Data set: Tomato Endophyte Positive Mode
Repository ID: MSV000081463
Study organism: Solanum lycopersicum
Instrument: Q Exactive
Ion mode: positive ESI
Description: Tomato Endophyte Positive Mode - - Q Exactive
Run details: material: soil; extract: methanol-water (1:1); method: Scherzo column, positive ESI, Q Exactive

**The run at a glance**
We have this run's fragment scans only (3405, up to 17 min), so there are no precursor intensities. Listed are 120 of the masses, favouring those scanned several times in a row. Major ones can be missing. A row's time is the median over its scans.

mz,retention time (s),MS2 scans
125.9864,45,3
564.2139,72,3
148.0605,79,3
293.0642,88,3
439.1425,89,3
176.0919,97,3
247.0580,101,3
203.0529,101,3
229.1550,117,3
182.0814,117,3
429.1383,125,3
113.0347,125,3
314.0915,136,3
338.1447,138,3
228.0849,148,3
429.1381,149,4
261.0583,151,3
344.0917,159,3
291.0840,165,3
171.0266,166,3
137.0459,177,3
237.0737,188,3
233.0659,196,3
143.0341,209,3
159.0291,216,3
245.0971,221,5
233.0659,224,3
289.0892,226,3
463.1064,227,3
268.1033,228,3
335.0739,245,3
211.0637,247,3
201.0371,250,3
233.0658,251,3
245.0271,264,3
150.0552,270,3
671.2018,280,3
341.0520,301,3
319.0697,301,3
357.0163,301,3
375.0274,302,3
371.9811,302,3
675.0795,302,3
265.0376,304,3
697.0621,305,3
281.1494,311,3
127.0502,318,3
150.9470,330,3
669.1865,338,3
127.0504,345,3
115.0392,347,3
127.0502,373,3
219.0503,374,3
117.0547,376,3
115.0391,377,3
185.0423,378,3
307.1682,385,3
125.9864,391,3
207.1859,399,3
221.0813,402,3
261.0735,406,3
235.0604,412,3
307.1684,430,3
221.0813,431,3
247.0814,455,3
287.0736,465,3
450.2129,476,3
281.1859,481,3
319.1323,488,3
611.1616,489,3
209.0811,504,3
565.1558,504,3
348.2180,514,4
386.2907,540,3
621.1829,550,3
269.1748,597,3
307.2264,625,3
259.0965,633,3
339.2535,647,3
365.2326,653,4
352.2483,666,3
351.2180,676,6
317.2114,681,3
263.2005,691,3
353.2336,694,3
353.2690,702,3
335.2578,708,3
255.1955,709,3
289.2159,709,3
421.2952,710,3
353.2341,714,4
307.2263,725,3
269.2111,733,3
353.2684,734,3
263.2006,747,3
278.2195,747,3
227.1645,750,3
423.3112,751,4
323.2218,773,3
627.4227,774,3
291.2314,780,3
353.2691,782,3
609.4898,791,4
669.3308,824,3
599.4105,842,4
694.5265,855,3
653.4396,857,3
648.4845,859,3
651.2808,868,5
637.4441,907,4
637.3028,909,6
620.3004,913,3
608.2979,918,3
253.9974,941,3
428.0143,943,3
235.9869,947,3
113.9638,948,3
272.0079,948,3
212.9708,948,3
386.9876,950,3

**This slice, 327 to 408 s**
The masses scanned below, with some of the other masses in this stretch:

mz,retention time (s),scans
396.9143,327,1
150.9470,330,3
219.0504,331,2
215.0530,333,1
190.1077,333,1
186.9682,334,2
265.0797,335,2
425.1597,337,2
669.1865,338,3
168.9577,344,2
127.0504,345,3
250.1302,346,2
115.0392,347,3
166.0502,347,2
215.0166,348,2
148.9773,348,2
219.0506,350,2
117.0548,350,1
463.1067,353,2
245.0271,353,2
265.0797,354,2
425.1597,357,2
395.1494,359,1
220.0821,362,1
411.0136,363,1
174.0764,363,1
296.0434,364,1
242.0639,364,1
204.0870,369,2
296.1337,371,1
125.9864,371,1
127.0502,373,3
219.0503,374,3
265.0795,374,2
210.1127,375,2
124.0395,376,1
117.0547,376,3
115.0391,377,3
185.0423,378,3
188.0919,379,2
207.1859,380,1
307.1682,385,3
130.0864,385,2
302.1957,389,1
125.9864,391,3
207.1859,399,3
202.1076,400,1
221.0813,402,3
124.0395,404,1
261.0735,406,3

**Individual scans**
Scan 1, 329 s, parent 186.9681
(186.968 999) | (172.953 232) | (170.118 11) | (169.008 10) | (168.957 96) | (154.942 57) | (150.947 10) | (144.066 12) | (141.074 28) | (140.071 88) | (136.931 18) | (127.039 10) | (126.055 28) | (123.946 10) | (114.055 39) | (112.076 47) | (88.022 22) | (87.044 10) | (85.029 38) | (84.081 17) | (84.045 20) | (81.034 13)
Reads as iron adduct ion (FeC3H5N3O3+).

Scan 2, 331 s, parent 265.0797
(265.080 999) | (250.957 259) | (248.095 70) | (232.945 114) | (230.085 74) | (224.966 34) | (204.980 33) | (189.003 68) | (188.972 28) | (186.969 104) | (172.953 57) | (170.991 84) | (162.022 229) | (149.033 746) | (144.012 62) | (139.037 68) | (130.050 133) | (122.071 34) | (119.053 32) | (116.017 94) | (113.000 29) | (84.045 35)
C10H14N2NaO5+; most likely C10H14N2O5 as [M+Na]+. No structure assigned.

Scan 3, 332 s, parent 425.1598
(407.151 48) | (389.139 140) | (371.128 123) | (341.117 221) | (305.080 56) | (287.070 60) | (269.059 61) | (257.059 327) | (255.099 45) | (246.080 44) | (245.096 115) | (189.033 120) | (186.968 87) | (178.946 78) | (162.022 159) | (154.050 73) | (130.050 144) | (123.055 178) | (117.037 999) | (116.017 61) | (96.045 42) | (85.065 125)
Losses from the precursor: 2 H2O to 389.139, 3 H2O to 371.128, C6H12O6 to 245.096. Small ions: 154.050 C7H8NO3+, 130.050 C5H8NO3+, 123.055 C6H7N2O+, 85.065 C5H9O+. Tentative formulas, best first: C17H25N6O5S+ 0.23.

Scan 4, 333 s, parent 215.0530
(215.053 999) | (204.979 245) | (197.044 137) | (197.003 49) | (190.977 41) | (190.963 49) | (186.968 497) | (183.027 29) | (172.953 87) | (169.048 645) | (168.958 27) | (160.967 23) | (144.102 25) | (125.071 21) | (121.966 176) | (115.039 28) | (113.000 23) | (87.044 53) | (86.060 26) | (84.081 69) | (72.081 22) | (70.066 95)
Losses from the precursor: H2O to 197.044, CH2O2 to 169.048. Small ions: 87.044 C4H7O2+.

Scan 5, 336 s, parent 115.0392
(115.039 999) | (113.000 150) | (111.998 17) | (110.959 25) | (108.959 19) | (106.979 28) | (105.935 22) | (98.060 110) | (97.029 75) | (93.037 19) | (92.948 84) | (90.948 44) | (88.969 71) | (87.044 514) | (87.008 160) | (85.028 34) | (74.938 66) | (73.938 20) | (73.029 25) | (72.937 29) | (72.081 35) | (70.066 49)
C5H7O3+; most likely C5H6O3 as [M+H]+. No structure assigned. A better scan would help confirm this.
Structure candidates for C5H6O3 [M+H]+, most likely first:
- 14% CC1=C(O)C(=O)CO1
- 7% 2,3-dihydro-1,4-dioxepin-5-one, O=C1C=COCCO1
- 4% oxane-2,4-dione, O=C1CCOC(=O)C1
- 75% something else
Peaks:
- 73.029 C3H5O2+ loss of C2H2O
- 85.028 C4H5O2+ loss of CH2O
- 87.008 C3H3O3+ loss of C2H4
- 87.044 C4H7O2+ loss of CO
- 97.029 C5H5O2+ loss of H2O
- 115.039 C5H7O3+ (precursor)

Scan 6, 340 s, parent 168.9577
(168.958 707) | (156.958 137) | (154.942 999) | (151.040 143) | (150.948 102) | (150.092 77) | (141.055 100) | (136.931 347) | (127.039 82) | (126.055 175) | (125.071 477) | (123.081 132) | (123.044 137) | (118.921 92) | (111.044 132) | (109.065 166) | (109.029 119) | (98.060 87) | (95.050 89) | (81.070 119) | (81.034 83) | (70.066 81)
Likely metal adduct ion.

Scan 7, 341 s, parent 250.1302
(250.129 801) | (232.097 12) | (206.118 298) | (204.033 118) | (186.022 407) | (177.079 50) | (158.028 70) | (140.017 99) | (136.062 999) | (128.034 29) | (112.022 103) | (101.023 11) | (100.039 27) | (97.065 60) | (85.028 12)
Small ions: 136.062 C5H6N5+, 97.065 C6H9O+.

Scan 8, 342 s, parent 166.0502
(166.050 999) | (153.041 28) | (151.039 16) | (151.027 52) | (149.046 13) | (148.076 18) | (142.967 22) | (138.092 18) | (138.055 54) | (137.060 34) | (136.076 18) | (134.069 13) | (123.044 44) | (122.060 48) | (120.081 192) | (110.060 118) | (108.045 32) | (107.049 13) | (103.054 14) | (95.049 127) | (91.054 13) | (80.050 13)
C8H8NO3+; most likely C8H7NO3 as [M+H]+. No structure assigned.
Structure candidates for C8H7NO3 [M+H]+, most likely first:
- 45% Coixol, COc1ccc2nc(O)oc2c1
- 11% 5-methoxy-3H-1,3-benzoxazol-2-one, COc1ccc2oc(=O)[nH]c2c1
- 44% something else
Peaks:
- 80.050 C5H6N+ loss of C3H2O3
- 91.054 C7H7+ loss of CHNO3
- 95.049 C6H7O+ loss of C2HNO2
- 107.049 C7H7O+ loss of CHNO2
- 108.045 C6H6NO+ loss of C2H2O2
- 110.060 C6H8NO+ loss of C2O2
- 122.060 C7H8NO+ loss of CO2
- 123.044 C7H7O2+ loss of HNCO
- 138.055 C7H8NO2+ loss of CO
- 151.027 C7H5NO3+•
- 166.050 C8H8NO3+ (precursor)

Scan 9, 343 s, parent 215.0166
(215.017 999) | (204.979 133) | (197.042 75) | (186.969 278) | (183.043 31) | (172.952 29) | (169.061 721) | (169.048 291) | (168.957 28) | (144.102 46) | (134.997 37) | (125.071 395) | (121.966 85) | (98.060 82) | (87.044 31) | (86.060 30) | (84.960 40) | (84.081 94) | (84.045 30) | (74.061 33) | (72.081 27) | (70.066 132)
Not annotated.

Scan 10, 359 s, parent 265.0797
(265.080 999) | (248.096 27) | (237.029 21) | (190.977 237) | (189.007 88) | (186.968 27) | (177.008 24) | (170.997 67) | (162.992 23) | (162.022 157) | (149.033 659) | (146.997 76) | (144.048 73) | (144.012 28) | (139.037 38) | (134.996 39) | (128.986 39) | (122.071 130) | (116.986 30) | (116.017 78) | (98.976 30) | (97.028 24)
[M+Na]+ of C10H14N2O5; a weak lead is Thymidine, Cc1cn(C2CC(O)C(CO)O2)c(=O)[nH]c1=O or something close to it.
Structure candidates for C10H14N2O5 [M+Na]+, most likely first:
- 23% Thymidine, Cc1cn(C2CC(O)C(CO)O2)c(=O)[nH]c1=O
- 3% Cc1cn(C2OCC(O)C2CO)c(=O)nc1O
- 74% something else
Peaks:
- 139.037 C5H8NaO3+
- 149.033 C5H6N2NaO2+
- 265.080 C10H14N2NaO5+ (precursor)

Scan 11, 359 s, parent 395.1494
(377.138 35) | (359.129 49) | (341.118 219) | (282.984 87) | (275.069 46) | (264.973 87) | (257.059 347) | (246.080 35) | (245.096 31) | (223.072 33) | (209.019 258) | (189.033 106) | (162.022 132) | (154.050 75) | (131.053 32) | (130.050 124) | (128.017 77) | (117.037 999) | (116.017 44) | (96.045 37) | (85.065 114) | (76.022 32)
Losses from the precursor: 3 H2O to 341.118. Small ions: 154.050 C7H8NO3+, 130.050 C5H8NO3+, 85.065 C5H9O+.

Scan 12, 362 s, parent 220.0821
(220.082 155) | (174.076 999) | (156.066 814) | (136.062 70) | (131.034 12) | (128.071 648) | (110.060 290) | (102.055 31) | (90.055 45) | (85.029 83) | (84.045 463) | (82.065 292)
C8H14NO6+; most likely C8H13NO6 as [M+H]+. No structure assigned.
Structure candidates for C8H13NO6 [M+H]+, most likely first:
- 34% 2-(1-carboxyethylamino)pentanedioic acid, CC(NC(CCC(=O)O)C(=O)O)C(=O)O
- 66% something else
Peaks:
- 82.065 C5H8N+
- 84.045 C4H6NO+
- 85.029 C4H5O2+
- 90.055 C3H8NO2+
- 110.060 C6H8NO+
- 128.071 C6H10NO2+ loss of C2H4O4
- 156.066 C7H10NO3+ loss of CH2O2 + H2O
- 174.076 C7H12NO4+ loss of CH2O2
- 220.082 C8H14NO6+ (precursor)

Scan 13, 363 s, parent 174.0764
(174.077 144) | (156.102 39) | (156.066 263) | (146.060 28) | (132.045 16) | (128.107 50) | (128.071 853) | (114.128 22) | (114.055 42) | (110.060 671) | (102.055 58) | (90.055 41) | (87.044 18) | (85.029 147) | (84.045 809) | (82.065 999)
The ion is C7H12NO4+.
Peaks:
- 82.065 C5H8N+ loss of C2H4O4
- 84.045 C4H6NO+ loss of C3H6O3
- 85.029 C4H5O2+ loss of C3H7NO2
- 90.055 C3H8NO2+ loss of C4H4O2
- 102.055 C4H8NO2+ loss of C3H4O2
- 110.060 C6H8NO+ loss of CH2O2 + H2O
- 114.055 C5H8NO2+ loss of C2H4O2
- 128.071 C6H10NO2+ loss of CH2O2
- 156.066 C7H10NO3+ loss of H2O
- 174.077 C7H12NO4+ (precursor)

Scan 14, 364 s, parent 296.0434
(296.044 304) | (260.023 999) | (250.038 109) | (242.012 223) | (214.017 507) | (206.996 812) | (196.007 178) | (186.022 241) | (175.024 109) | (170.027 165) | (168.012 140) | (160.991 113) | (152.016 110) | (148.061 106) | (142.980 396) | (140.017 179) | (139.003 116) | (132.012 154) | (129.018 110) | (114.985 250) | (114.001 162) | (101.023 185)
C9H14NO8S+; most likely C9H13NO8S as [M+H]+. No structure assigned.
Structure candidates for C9H13NO8S [M+H]+, most likely first:
- 21% NC(CSC(C(=O)O)C(CC(=O)O)C(=O)O)C(=O)O (in silico)
- 79% something else
Peaks:
- 101.023 C4H5O3+
- 114.001 C4H4NOS+
- 114.985 C4H3O2S+
- 129.018 C5H5O4+
- 132.012 C4H6NO2S+
- 140.017 C6H6NOS+
- 142.980 C5H3O3S+
- 148.061 C5H10NO4+
- 152.016 C7H6NOS+
- 160.991 C5H5O4S+
- 168.012 C7H6NO2S+
- 170.027 C7H8NO2S+
- 175.024 C6H7O6+
- 186.022 C7H8NO3S+
- 196.007 C8H6NO3S+
- 206.996 C6H7O6S+ loss of C3H7NO2
- 214.017 C8H8NO4S+
- 242.012 C9H8NO5S+ loss of 3 H2O
- 250.038 C8H12NO6S+ loss of CH2O2
- 260.023 C9H10NO6S+ loss of 2 H2O
- 296.044 C9H14NO8S+ (precursor)

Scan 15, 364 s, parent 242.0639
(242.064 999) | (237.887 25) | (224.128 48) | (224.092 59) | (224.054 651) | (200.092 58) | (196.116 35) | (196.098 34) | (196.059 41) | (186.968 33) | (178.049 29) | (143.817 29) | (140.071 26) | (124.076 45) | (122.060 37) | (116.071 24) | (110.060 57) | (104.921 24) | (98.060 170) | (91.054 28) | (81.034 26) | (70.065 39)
The ion is C8H13NNaO6+.
Peaks:
- 70.065 C4H8N+
- 91.054 C7H7+
- 98.060 C5H8NO+
- 110.060 C6H8NO+
- 122.060 C7H8NO+
- 124.076 C7H10NO+
- 140.071 C7H10NO2+
- 196.059 C7H11NNaO4+ loss of CH2O2
- 224.054 C8H11NNaO5+ loss of H2O
- 242.064 C8H13NNaO6+ (precursor)

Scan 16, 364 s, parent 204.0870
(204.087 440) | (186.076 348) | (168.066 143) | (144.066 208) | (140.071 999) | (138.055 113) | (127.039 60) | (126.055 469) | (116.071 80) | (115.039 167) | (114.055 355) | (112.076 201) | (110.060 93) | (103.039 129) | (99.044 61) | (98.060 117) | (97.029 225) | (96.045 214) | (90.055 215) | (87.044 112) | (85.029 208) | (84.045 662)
Level 3: related to the [M+H-H2O]+ ion of Glucosamine, NC1C(O)OC(CO)C(O)C1O, with +C2H2O (+42.0106 Da). Ion formula C8H14NO5+. The formula is firmer than the structure.
Peaks:
- 84.045 C4H6NO+
- 85.029 C4H5O2+
- 90.055 C3H8NO2+
- 96.045 C5H6NO+
- 97.029 C5H5O2+
- 98.060 C5H8NO+
- 99.044 C5H7O2+
- 103.039 C4H7O3+
- 110.060 C6H8NO+ loss of C2H6O4
- 112.076 C6H10NO+ loss of C2H4O4
- 114.055 C5H8NO2+ loss of C3H6O3
- 115.039 C5H7O3+ loss of C3H7NO2
- 116.071 C5H10NO2+ loss of C3H4O3
- 126.055 C6H8NO2+ loss of C2H6O3
- 127.039 C6H7O3+ loss of C2H7NO2
- 138.055 C7H8NO2+
- 140.071 C7H10NO2+ loss of CH2O2 + H2O
- 144.066 C6H10NO3+ loss of C2H4O2
- 168.066 C8H10NO3+ loss of 2 H2O
- 186.076 C8H12NO4+ loss of H2O
- 204.087 C8H14NO5+ (precursor)

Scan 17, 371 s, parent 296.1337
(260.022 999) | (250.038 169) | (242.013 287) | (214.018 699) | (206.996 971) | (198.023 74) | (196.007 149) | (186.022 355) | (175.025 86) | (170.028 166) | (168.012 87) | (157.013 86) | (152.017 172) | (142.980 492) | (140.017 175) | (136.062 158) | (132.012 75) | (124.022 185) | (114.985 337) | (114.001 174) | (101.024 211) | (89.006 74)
Small ions: 101.024 C4H5O3+.

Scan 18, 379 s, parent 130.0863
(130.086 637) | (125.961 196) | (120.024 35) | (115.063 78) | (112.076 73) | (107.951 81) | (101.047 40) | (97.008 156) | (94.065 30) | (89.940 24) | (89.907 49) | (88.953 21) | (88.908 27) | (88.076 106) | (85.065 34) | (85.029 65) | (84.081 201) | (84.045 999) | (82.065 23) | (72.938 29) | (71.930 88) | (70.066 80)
The ion is C6H12NO2+.
Peaks:
- 70.066 C4H8N+ loss of C2H4O2
- 84.045 C4H6NO+ loss of C2H6O
- 84.081 C5H10N+ loss of CH2O2
- 85.029 C4H5O2+ loss of C2H7N
- 88.076 C4H10NO+ loss of C2H2O
- 112.076 C6H10NO+ loss of H2O
- 130.086 C6H12NO2+ (precursor)

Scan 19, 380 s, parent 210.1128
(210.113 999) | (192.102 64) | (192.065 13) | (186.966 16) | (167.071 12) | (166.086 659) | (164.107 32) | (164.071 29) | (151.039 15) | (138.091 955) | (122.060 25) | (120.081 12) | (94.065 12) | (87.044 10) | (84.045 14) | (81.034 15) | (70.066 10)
The ion is C11H16NO3+.
Structure candidates for C11H15NO3 [M+H]+, most likely first:
- 10% p-Lactophenetide, CCOc1ccc(NC(=O)C(C)O)cc1
- 90% something else
Peaks:
- 138.091 C8H12NO+ loss of C3H4O2
- 166.086 C9H12NO2+ loss of C2H4O
- 192.102 C11H14NO2+ loss of H2O
- 210.113 C11H16NO3+ (precursor)

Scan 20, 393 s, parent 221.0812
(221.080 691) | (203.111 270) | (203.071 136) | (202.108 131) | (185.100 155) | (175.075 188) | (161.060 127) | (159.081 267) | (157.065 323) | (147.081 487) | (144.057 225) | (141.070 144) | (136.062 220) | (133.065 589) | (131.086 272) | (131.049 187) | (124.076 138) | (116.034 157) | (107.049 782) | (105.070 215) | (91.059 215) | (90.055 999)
C12H13O4+; most likely C12H12O4 as [M+H]+. No structure assigned.
Structure candidates for C12H12O4 [M+H]+, most likely first:
- 16% O=C1OCC2C1COC2c1ccc(O)cc1
- 84% something else
Peaks:
- 105.070 C8H9+
- 107.049 C7H7O+
- 131.049 C9H7O+ loss of C3H6O3
- 131.086 C10H11+ loss of C2H2O4
- 133.065 C9H9O+ loss of C3H4O3
- 141.070 C11H9+ loss of CH4O4
- 144.057 C10H8O+•
- 147.081 C10H11O+ loss of C2H2O3
- 157.065 C11H9O+ loss of CH2O2 + H2O
- 159.081 C11H11O+ loss of CH2O3
- 161.060 C10H9O2+ loss of C2H4O2
- 175.075 C11H11O2+ loss of CH2O2
- 203.071 C12H11O3+ loss of H2O
- 221.080 C12H13O4+ (precursor)

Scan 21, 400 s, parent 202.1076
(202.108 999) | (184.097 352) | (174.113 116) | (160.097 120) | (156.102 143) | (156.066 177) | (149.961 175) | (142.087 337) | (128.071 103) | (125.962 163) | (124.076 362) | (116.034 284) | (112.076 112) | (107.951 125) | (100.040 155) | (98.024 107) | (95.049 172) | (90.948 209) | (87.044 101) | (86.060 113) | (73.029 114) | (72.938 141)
The ion is C9H16NO4+.
Peaks:
- 73.029 C3H5O2+
- 86.060 C4H8NO+
- 87.044 C4H7O2+
- 95.049 C6H7O+
- 98.024 C4H4NO2+
- 100.040 C4H6NO2+
- 112.076 C6H10NO+ loss of C3H6O3
- 116.034 C4H6NO3+ loss of C5H10O
- 124.076 C7H10NO+ loss of C2H6O3
- 128.071 C6H10NO2+ loss of C3H6O2
- 142.087 C7H12NO2+ loss of C2H4O2
- 156.066 C7H10NO3+ loss of C2H6O
- 156.102 C8H14NO2+ loss of CH2O2
- 160.097 C7H14NO3+ loss of C2H2O
- 174.113 C8H16NO3+ loss of CO
- 184.097 C9H14NO3+ loss of H2O
- 202.108 C9H16NO4+ (precursor)

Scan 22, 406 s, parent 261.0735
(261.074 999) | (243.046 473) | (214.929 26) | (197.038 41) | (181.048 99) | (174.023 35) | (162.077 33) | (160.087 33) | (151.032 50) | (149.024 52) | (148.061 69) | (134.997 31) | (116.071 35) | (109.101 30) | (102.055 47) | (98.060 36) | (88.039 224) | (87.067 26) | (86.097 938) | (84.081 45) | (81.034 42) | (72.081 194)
Small ions: 148.061 C5H10NO4+, 102.055 C4H8NO2+, 88.039 C3H6NO2+, 86.097 C5H12N+, 72.081 C4H10N+.

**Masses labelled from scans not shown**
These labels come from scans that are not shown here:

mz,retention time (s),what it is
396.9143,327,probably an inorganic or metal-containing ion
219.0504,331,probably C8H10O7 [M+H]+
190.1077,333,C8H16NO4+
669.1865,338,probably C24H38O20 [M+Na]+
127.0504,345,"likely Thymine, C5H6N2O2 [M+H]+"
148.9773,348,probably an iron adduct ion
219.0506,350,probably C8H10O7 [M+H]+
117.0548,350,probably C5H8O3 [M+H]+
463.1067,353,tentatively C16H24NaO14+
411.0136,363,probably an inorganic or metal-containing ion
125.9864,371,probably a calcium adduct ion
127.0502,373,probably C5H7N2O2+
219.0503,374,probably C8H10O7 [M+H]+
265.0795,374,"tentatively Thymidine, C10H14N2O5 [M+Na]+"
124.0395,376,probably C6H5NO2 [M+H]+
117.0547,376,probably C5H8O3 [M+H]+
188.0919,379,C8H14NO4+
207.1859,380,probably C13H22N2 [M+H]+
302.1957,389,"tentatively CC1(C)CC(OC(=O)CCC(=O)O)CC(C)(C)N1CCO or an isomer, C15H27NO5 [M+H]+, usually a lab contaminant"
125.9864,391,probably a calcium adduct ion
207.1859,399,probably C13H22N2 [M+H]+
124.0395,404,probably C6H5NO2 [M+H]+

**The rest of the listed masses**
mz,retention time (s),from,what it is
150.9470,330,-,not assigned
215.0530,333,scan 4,not assigned
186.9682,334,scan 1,probably an iron adduct ion
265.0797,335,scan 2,probably C10H14N2O5 [M+Na]+
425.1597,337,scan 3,not assigned
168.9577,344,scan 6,probably a metal adduct ion
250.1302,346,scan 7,not assigned
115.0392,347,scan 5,probably C5H6O3 [M+H]+
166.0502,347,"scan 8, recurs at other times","probably C8H7NO3 [M+H]+ (perhaps background, or a peak's tail)"
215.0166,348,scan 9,not assigned
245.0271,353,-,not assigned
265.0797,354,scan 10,"tentatively Thymidine or an isomer, C10H14N2O5 [M+Na]+"
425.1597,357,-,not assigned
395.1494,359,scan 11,not assigned
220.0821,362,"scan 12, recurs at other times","probably C8H13NO6 [M+H]+ (perhaps background, or a peak's tail)"
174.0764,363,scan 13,C7H12NO4+
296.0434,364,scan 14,probably C9H13NO8S [M+H]+
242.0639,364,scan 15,C8H13NNaO6+
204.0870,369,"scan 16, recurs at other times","C8H14NO5+ (perhaps background, or a peak's tail)"
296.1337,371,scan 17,not assigned
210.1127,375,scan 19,C11H16NO3+
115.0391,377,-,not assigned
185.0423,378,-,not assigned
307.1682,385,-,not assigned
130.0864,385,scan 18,C6H12NO2+
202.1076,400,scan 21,C9H16NO4+
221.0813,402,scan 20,probably C12H12O4 [M+H]+
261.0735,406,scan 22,not assigned